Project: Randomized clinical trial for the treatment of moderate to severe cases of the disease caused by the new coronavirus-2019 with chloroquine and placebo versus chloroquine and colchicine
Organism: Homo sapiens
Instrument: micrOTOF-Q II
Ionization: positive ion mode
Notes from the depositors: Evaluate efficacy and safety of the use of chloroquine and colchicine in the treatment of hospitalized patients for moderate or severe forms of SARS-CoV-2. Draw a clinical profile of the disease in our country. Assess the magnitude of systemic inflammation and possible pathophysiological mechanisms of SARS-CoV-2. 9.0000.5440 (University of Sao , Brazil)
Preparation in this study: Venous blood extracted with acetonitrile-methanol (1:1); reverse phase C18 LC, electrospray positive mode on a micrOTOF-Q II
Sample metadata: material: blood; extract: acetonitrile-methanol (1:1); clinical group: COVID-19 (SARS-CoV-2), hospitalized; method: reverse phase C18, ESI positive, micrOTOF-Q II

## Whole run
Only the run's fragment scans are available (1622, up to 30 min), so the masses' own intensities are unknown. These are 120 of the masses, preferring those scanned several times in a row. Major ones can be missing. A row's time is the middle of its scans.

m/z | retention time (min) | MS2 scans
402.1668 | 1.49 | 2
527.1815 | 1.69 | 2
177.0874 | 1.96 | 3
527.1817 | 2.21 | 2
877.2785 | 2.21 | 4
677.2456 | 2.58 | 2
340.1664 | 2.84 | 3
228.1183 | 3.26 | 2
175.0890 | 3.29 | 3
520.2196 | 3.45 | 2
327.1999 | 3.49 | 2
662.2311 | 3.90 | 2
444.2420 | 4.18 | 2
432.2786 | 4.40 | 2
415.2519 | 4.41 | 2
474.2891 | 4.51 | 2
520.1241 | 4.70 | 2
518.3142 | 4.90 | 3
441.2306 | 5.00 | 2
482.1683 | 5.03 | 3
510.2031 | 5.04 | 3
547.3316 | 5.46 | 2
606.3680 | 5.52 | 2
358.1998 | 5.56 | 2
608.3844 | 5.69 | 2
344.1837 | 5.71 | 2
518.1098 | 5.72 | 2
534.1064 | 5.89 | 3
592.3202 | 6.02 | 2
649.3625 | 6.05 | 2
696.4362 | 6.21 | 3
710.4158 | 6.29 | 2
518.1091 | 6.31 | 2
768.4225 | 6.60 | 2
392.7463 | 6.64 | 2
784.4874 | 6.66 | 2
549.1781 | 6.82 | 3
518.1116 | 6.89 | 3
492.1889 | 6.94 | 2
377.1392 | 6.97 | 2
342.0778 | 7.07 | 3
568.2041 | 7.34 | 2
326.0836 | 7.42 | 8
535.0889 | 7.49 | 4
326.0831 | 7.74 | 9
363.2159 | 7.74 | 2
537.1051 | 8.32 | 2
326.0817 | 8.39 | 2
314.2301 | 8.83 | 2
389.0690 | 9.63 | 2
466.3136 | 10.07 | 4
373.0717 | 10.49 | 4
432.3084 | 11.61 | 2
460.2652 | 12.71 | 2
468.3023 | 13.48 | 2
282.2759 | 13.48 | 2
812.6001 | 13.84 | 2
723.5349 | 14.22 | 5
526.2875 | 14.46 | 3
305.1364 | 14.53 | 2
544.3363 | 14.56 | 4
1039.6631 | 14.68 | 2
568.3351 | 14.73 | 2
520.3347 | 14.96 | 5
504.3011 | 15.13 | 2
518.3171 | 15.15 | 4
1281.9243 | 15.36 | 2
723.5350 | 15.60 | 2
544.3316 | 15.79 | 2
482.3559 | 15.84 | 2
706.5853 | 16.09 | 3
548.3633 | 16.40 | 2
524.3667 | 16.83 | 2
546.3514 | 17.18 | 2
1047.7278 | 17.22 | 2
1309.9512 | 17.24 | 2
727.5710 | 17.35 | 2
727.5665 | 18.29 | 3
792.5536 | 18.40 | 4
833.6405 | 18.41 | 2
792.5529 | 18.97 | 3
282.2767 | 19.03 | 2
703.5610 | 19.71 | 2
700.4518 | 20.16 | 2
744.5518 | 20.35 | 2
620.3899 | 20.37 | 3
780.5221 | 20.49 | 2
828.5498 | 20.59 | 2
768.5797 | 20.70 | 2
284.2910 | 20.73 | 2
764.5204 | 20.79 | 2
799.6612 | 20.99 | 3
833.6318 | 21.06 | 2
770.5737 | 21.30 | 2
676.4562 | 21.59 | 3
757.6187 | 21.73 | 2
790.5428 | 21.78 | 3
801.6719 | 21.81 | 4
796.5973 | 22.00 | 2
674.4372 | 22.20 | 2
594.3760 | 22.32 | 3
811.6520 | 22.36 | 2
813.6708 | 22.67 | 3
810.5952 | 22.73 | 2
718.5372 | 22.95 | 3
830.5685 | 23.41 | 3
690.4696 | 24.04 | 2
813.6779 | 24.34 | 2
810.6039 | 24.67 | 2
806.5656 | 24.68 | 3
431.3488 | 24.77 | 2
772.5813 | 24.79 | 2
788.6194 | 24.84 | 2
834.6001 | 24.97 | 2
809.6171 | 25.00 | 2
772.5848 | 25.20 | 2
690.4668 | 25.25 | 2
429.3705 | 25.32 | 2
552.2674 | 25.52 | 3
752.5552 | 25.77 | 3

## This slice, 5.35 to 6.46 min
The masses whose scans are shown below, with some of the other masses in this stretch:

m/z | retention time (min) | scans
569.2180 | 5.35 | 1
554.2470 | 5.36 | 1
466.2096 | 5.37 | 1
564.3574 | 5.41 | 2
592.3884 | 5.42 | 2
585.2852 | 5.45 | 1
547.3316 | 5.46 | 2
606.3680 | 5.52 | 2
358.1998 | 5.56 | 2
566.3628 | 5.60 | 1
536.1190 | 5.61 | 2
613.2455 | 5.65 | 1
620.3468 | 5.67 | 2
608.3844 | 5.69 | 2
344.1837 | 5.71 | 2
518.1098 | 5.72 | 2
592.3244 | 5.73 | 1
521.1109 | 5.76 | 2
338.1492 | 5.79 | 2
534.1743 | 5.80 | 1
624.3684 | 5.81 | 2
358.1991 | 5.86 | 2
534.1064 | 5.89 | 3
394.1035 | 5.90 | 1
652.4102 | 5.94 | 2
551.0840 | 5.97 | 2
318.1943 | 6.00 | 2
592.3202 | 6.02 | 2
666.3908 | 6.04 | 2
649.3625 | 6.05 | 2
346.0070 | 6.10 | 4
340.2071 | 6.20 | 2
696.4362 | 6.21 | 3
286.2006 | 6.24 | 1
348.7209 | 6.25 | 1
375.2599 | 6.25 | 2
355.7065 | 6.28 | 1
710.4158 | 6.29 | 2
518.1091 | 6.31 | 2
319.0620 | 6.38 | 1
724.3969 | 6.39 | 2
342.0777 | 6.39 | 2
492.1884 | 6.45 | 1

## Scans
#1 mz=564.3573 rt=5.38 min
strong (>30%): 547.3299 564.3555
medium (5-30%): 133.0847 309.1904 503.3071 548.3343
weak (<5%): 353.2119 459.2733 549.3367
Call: Likely dodecaethylene glycol, OCCOCCOCCOCCOCCOCCOCCOCCOCCOCCOCCOCCO (C24H50O13, [M+NH4]+). Class: Organooxygen compounds.
Assigned peaks: 564.3555 C24H54NO13+ precursor; 547.3299 C24H51O13+ (NH3 lost); 503.3071 C22H47O12+ (piece *OCCOCCOCCOCCOCCOCCOCCOCCOCCOCCOCCO); 309.1904 C14H29O7+ (piece *CCOCCOCCOCCOCCOCCOCCO); 133.0847 C6H13O3+ (piece *CCOCCOCCO)
Chance of each structure for C24H50O13 [M+NH4]+: dodecaethylene glycol, OCCOCCOCCOCCOCCOCCOCCOCCOCCOCCOCCOCCO (81%); none of these (19%)

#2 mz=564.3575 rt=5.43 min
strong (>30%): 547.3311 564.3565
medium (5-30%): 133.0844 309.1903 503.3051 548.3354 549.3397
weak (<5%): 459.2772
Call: Likely dodecaethylene glycol, OCCOCCOCCOCCOCCOCCOCCOCCOCCOCCOCCOCCO (C24H50O13, [M+NH4]+). Class: Organooxygen compounds.
Assigned peaks: 564.3565 C24H54NO13+ precursor; 547.3311 C24H51O13+ (NH3 lost); 503.3051 C22H47O12+ (piece *OCCOCCOCCOCCOCCOCCOCCOCCOCCOCCOCCO); 459.2772 C20H43O11+ (piece *OCCOCCOCCOCCOCCOCCOCCOCCOCCOCCO); 309.1903 C14H29O7+ (piece *CCOCCOCCOCCOCCOCCOCCO); 133.0844 C6H13O3+ (piece *CCOCCOCCO)
Chance of each structure for C24H50O13 [M+NH4]+: dodecaethylene glycol, OCCOCCOCCOCCOCCOCCOCCOCCOCCOCCOCCOCCO (80%); none of these (20%)

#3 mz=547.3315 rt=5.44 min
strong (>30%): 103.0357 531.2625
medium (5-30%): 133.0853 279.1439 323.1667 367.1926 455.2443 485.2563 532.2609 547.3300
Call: Comes out with scan 1, and the two masses fit one molecule, C24H50O13, as [M+NH4]+ there and [M+H]+ here. That would make the ion C24H51O13+.

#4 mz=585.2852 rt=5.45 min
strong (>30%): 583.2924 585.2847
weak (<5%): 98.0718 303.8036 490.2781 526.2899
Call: Appears at about the same time as scan 1, and the two masses fit one molecule, C24H50O13, as [M+NH4]+ there and [M+K]+ here. The ion is then C24H50KO13+.

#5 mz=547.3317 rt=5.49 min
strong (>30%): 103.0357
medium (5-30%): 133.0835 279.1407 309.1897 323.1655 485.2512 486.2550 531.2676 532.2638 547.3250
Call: Elutes with scan 1, and together they fit one molecule, C24H50O13, as [M+NH4]+ there and [M+H]+ here. The ion is then C24H51O13+.

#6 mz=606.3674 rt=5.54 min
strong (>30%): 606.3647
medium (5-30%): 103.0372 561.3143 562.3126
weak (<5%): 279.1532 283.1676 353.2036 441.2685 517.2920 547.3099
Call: Precursor loses C2H7N to 561.3143. By mass alone: 103.0372 C4H7O3+.

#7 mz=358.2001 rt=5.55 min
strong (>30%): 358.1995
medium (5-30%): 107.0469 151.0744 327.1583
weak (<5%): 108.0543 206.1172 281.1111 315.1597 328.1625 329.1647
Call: Tentative composition C21H28NO4+.
Assigned peaks: 358.1995 C21H28NO4+ precursor; 327.1583 C20H23O4+ (CH5N lost); 315.1597 C19H23O4+ (C2H5N lost); 206.1172 C12H16NO2+ (C9H12O2 lost); 151.0744 C9H11O2+

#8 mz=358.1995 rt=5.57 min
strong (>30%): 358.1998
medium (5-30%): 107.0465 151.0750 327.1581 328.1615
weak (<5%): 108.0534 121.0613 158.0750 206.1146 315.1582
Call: Tentative composition C21H28NO4+.
Assigned peaks: 358.1998 C21H28NO4+ precursor; 327.1581 C20H23O4+ (CH5N lost); 315.1582 C19H23O4+ (C2H5N lost); 151.0750 C9H11O2+

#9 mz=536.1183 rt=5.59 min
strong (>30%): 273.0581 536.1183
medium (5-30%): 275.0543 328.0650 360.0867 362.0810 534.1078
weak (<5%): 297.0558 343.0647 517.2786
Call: Precursor loses C6H8O6 to 360.0867. Candidate ion formulas, none certain: C27H22NO11+ 0.26.

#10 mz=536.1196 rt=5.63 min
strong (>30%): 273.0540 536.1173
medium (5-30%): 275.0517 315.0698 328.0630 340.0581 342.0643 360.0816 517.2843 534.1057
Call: Candidate ion formulas, none certain: C27H22NO11+ 0.09.

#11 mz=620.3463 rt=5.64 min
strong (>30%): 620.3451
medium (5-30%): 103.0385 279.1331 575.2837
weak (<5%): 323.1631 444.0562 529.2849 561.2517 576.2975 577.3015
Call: Precursor loses C3H9NO2 to 529.2849. By mass alone: 103.0385 C4H7O3+.

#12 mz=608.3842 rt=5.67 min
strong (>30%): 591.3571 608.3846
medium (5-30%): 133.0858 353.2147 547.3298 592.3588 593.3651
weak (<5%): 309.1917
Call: Likely HO-PEG13-OH, OCCOCCOCCOCCOCCOCCOCCOCCOCCOCCOCCOCCOCCO (C26H54O14, [M+NH4]+).
Assigned peaks: 608.3846 C26H58NO14+ precursor; 591.3571 C26H55O14+ (NH3 lost); 547.3298 C24H51O13+ (piece *OCCOCCOCCOCCOCCOCCOCCOCCOCCOCCOCCOCCO); 309.1917 C14H29O7+ (piece *CCOCCOCCOCCOCCOCCOCCO); 133.0858 C6H13O3+ (piece *CCOCCOCCO)
Chance of each structure for C26H54O14 [M+NH4]+: HO-PEG13-OH, OCCOCCOCCOCCOCCOCCOCCOCCOCCOCCOCCOCCOCCO (75%); none of these (25%)

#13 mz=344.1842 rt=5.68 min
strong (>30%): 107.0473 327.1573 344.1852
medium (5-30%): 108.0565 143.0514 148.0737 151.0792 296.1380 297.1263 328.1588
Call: Ion formula C20H26NO4+; adduct and structure open.
Assigned peaks: 344.1852 C20H26NO4+ precursor; 327.1573 C20H23O4+ (NH3 lost); 148.0737 C9H10NO+ (C11H16O3 lost); 107.0473 C7H7O+

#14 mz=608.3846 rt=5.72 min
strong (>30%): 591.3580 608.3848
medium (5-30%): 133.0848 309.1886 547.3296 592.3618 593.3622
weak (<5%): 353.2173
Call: Likely HO-PEG13-OH, OCCOCCOCCOCCOCCOCCOCCOCCOCCOCCOCCOCCOCCO (C26H54O14, [M+NH4]+).
Assigned peaks: 608.3848 C26H58NO14+ precursor; 591.3580 C26H55O14+ (NH3 lost); 547.3296 C24H51O13+ (piece *OCCOCCOCCOCCOCCOCCOCCOCCOCCOCCOCCOCCO); 309.1886 C14H29O7+ (piece *CCOCCOCCOCCOCCOCCOCCO); 133.0848 C6H13O3+ (piece *CCOCCOCCO)
Chance of each structure for C26H54O14 [M+NH4]+: HO-PEG13-OH, OCCOCCOCCOCCOCCOCCOCCOCCOCCOCCOCCOCCOCCO (75%); none of these (25%)

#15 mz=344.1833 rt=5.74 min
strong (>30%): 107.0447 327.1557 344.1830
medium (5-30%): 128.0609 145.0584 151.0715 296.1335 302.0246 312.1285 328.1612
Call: Tentative composition C20H26NO4+.
Assigned peaks: 344.1830 C20H26NO4+ precursor; 327.1557 C20H23O4+ (NH3 lost)

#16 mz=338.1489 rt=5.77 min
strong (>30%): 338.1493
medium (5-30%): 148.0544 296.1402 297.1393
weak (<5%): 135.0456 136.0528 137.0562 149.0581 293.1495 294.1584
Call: Ion C16H21FN3O4+, likely [M+H]+ of C16H20FN3O4; structure open. Class: Oxazinanes.
Assigned peaks: 338.1493 C16H21FN3O4+ precursor; 296.1402 C14H19FN3O3+ (C2H2O lost); 294.1584 C15H21FN3O2+ (CO2 lost); 293.1495 C15H21N2O4+ (CFN lost); 148.0544 C9H7FN+ (C7H14N2O4 lost); 137.0562 C3H9N2O4+; 135.0456 C5H8FO3+

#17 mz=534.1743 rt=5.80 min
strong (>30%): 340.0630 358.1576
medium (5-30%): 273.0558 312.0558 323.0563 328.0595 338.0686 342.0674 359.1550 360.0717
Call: Candidate ion formulas, none certain: C21H32N3O11S+ 0.09.

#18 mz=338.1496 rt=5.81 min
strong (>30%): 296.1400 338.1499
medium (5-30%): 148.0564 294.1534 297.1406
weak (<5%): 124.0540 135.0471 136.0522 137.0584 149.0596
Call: Ion C16H21FN3O4+, likely [M+H]+ of C16H20FN3O4; structure open. Class: Oxazinanes.
Assigned peaks: 338.1499 C16H21FN3O4+ precursor; 296.1400 C14H19FN3O3+ (C2H2O lost); 148.0564 C9H7FN+ (C7H14N2O4 lost); 137.0584 C8H9O2+; 124.0540 C7H7FN+

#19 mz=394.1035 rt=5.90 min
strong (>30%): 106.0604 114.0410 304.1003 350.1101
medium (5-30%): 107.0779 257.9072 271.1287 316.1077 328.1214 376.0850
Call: Candidate ion formulas, none certain: C15H19F3N3O4S+ 0.46.

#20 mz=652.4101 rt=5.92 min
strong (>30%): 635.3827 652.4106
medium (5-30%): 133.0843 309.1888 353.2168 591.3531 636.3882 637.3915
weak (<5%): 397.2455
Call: Likely HO-PEG14-OH, OCCOCCOCCOCCOCCOCCOCCOCCOCCOCCOCCOCCOCCOCCO (C28H58O15, [M+NH4]+). Class: Organooxygen compounds.
Assigned peaks: 652.4106 C28H62NO15+ precursor; 635.3827 C28H59O15+ (NH3 lost); 591.3531 C26H55O14+ (piece *OCCOCCOCCOCCOCCOCCOCCOCCOCCOCCOCCOCCOCCO); 353.2168 C16H33O8+ (piece *CCOCCOCCOCCOCCOCCOCCOCCO); 309.1888 C14H29O7+ (piece *CCOCCOCCOCCOCCOCCOCCO); 133.0843 C6H13O3+ (piece *CCOCCOCCO)
Chance of each structure for C28H58O15 [M+NH4]+: HO-PEG14-OH, OCCOCCOCCOCCOCCOCCOCCOCCOCCOCCOCCOCCOCCOCCO (78%); none of these (22%)

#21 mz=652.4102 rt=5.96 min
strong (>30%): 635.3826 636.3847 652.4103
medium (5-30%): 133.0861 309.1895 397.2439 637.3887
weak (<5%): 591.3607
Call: Likely HO-PEG14-OH, OCCOCCOCCOCCOCCOCCOCCOCCOCCOCCOCCOCCOCCOCCO (C28H58O15, [M+NH4]+). Class: Organooxygen compounds.
Assigned peaks: 652.4103 C28H62NO15+ precursor; 635.3826 C28H59O15+ (NH3 lost); 591.3607 C26H55O14+ (piece *OCCOCCOCCOCCOCCOCCOCCOCCOCCOCCOCCOCCOCCO); 309.1895 C14H29O7+ (piece *CCOCCOCCOCCOCCOCCOCCO); 133.0861 C6H13O3+ (piece *CCOCCOCCO)
Chance of each structure for C28H58O15 [M+NH4]+: HO-PEG14-OH, OCCOCCOCCOCCOCCOCCOCCOCCOCCOCCOCCOCCOCCOCCO (78%); none of these (22%)

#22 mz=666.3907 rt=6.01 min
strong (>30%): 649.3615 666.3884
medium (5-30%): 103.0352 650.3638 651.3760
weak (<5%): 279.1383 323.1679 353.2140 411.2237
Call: Tentative composition C28H60NO16+.
Assigned peaks: 666.3884 C28H60NO16+ precursor; 649.3615 C28H57O16+ (NH3 lost); 353.2140 C16H33O8+; 323.1679 C14H27O8+; 279.1383 C19H19O2+

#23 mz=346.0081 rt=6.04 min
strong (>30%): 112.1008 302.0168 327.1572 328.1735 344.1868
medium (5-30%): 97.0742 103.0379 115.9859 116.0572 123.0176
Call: Precursor loses CO2 to 302.0168. By mass alone: 103.0379 C4H7O3+.

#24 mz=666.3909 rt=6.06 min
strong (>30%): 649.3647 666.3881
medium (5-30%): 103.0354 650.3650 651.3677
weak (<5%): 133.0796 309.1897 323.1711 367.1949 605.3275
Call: Tentative composition C28H60NO16+.
Assigned peaks: 666.3881 C28H60NO16+ precursor; 649.3647 C28H57O16+ (NH3 lost); 323.1711 C14H27O8+; 309.1897 C14H29O7+

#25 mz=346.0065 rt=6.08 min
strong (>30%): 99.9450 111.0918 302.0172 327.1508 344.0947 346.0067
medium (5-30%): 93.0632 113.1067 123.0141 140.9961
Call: Precursor loses CO2 to 302.0172. By mass alone: 113.1067 C6H13N2+, 111.0918 C6H11N2+.

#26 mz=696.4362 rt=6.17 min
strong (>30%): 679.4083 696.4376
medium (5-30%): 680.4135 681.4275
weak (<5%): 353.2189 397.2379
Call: [M+NH4]+ of C30H62O16; best candidate, uncertain: HO-PEG15-OH, OCCOCCOCCOCCOCCOCCOCCOCCOCCOCCOCCOCCOCCOCCOCCO.
Assigned peaks: 696.4376 C30H66NO16+ precursor; 679.4083 C30H63O16+ (NH3 lost)
Chance of each structure for C30H62O16 [M+NH4]+: HO-PEG15-OH, OCCOCCOCCOCCOCCOCCOCCOCCOCCOCCOCCOCCOCCOCCOCCO (55%); none of these (45%)

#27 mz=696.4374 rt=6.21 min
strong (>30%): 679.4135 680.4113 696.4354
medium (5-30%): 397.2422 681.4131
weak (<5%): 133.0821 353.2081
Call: [M+NH4]+ of C30H62O16; best candidate, uncertain: HO-PEG15-OH, OCCOCCOCCOCCOCCOCCOCCOCCOCCOCCOCCOCCOCCOCCOCCO.
Assigned peaks: 696.4354 C30H66NO16+ precursor; 679.4135 C30H63O16+ (NH3 lost); 353.2081 C23H29O3+
Chance of each structure for C30H62O16 [M+NH4]+: HO-PEG15-OH, OCCOCCOCCOCCOCCOCCOCCOCCOCCOCCOCCOCCOCCOCCOCCO (56%); none of these (44%)

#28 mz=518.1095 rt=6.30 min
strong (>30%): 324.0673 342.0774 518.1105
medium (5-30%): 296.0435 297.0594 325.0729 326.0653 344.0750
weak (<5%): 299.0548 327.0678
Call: [M+H]+ of C24H21ClFN3O7; a weak lead is 1-hydroxymidazolam beta-glucuronide, O=C(O)C1OC(OCc2ncc3n2-c2ccc(Cl)cc2C(c2ccccc2F)=NC3)C(O)C(O)C1O or something close to it. Class: Benzodiazepines.
Assigned peaks: 518.1105 C24H22ClFN3O7+ precursor; 297.0594 C17H11ClFN2+

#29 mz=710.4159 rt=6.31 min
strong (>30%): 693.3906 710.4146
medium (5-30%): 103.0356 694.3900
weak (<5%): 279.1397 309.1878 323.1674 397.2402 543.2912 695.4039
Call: Precursor loses NH3 to 693.3906. Candidate ion formulas, none certain: C36H60N3O11+ 0.19; C43H56N3O6+ 0.13.

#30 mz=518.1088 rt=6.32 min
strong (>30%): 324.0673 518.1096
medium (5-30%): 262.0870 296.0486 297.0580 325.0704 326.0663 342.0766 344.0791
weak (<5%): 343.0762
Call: [M+H]+ of C24H21ClFN3O7; a weak lead is 1-hydroxymidazolam beta-glucuronide, O=C(O)C1OC(OCc2ncc3n2-c2ccc(Cl)cc2C(c2ccccc2F)=NC3)C(O)C(O)C1O or something close to it. Class: Benzodiazepines.
Assigned peaks: 518.1096 C24H22ClFN3O7+ precursor; 297.0580 C17H11ClFN2+

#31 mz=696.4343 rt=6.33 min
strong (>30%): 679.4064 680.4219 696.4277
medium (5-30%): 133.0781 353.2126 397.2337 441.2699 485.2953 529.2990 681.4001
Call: Precursor loses NH3 to 679.4064. Candidate ion formulas, none certain: C43H58N3O5+ 0.18.

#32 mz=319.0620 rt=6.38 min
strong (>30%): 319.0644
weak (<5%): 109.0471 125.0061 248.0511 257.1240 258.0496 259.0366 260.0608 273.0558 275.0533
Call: [M+H]+ of C16H12ClFN2O2; best candidate, uncertain: Flutemazepam, CN1C(=O)C(O)N=C(c2ccccc2F)c2cc(Cl)ccc21.
Assigned peaks: 319.0644 C16H13ClFN2O2+ precursor; 273.0558 C15H11ClFN2+ (CH2O2 lost); 260.0608 C15H12ClFN+ (CHNO2 lost); 258.0496 C15H10ClFN+ (CH3NO2 lost)
Chance of each structure for C16H12ClFN2O2 [M+H]+: Flutemazepam, CN1C(=O)C(O)N=C(c2ccccc2F)c2cc(Cl)ccc21 (62%); none of these (38%)

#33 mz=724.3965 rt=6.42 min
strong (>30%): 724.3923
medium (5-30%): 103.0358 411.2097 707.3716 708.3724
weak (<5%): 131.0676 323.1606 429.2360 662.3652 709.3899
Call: Precursor loses NH3 to 707.3716. Candidate ion formulas, none certain: C36H58N3O12+ 0.15.

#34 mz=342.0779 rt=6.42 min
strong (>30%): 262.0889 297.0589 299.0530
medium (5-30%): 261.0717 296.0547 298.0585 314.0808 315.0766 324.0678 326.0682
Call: Precursor loses H2O to 324.0678, CO to 314.0808, CH3NO to 297.0589.

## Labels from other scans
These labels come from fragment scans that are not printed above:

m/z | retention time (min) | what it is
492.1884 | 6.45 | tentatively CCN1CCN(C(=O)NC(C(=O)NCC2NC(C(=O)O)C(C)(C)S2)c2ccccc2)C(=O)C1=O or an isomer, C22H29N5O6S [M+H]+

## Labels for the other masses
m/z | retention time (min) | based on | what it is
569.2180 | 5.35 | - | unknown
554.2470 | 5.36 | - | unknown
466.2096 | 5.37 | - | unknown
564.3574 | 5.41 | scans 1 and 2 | likely dodecaethylene glycol, C24H50O13 [M+NH4]+, usually a lab contaminant
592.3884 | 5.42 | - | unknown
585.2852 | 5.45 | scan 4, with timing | probably [M+K]+ of the molecule that gives 564.3574 (likely dodecaethylene glycol), usually a lab contaminant
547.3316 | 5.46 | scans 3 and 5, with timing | probably [M+H]+ of the molecule that gives 564.3574 (likely dodecaethylene glycol), usually a lab contaminant
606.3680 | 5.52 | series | probably an ethoxylated polymer, in a series 44.026 Da apart in neutral mass
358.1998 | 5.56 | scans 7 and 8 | tentatively C21H28NO4+
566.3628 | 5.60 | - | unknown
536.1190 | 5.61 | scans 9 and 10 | unknown
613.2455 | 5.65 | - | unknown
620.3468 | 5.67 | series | probably an ethoxylated polymer, in a series 44.026 Da apart in neutral mass
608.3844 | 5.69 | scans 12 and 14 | likely HO-PEG13-OH, C26H54O14 [M+NH4]+, usually a lab contaminant
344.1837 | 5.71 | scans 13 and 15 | C20H26NO4+
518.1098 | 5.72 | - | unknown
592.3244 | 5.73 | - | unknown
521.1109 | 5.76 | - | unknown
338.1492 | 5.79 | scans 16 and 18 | probably C16H20FN3O4 [M+H]+
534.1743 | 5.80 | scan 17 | unknown
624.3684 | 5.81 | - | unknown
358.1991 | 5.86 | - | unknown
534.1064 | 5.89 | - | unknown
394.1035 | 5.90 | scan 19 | unknown
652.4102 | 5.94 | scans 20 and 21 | likely HO-PEG14-OH, C28H58O15 [M+NH4]+, usually a lab contaminant
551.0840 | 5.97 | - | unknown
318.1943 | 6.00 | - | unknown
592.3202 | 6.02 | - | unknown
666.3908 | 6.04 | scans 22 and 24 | tentatively C28H60NO16+
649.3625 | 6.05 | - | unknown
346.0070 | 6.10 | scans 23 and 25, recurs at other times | unknown (perhaps background, or a peak's tail)
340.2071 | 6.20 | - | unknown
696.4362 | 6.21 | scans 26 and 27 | tentatively HO-PEG15-OH, C30H62O16 [M+NH4]+, usually a lab contaminant
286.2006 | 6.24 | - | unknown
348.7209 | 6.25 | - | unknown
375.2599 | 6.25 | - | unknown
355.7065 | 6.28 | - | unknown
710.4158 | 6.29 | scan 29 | unknown
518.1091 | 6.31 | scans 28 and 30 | tentatively 1-hydroxymidazolam beta-glucuronide or an isomer, C24H21ClFN3O7 [M+H]+
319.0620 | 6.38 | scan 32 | tentatively Flutemazepam, C16H12ClFN2O2 [M+H]+
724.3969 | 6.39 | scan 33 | unknown
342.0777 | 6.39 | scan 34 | unknown

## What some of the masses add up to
- At 5.41 min, 3 masses probably come from one molecule, likely dodecaethylene glycol (C24H50O13), usually a lab contaminant: 564.3574 [M+NH4]+, 547.3316 [M+H]+ and 585.2852 [M+K]+.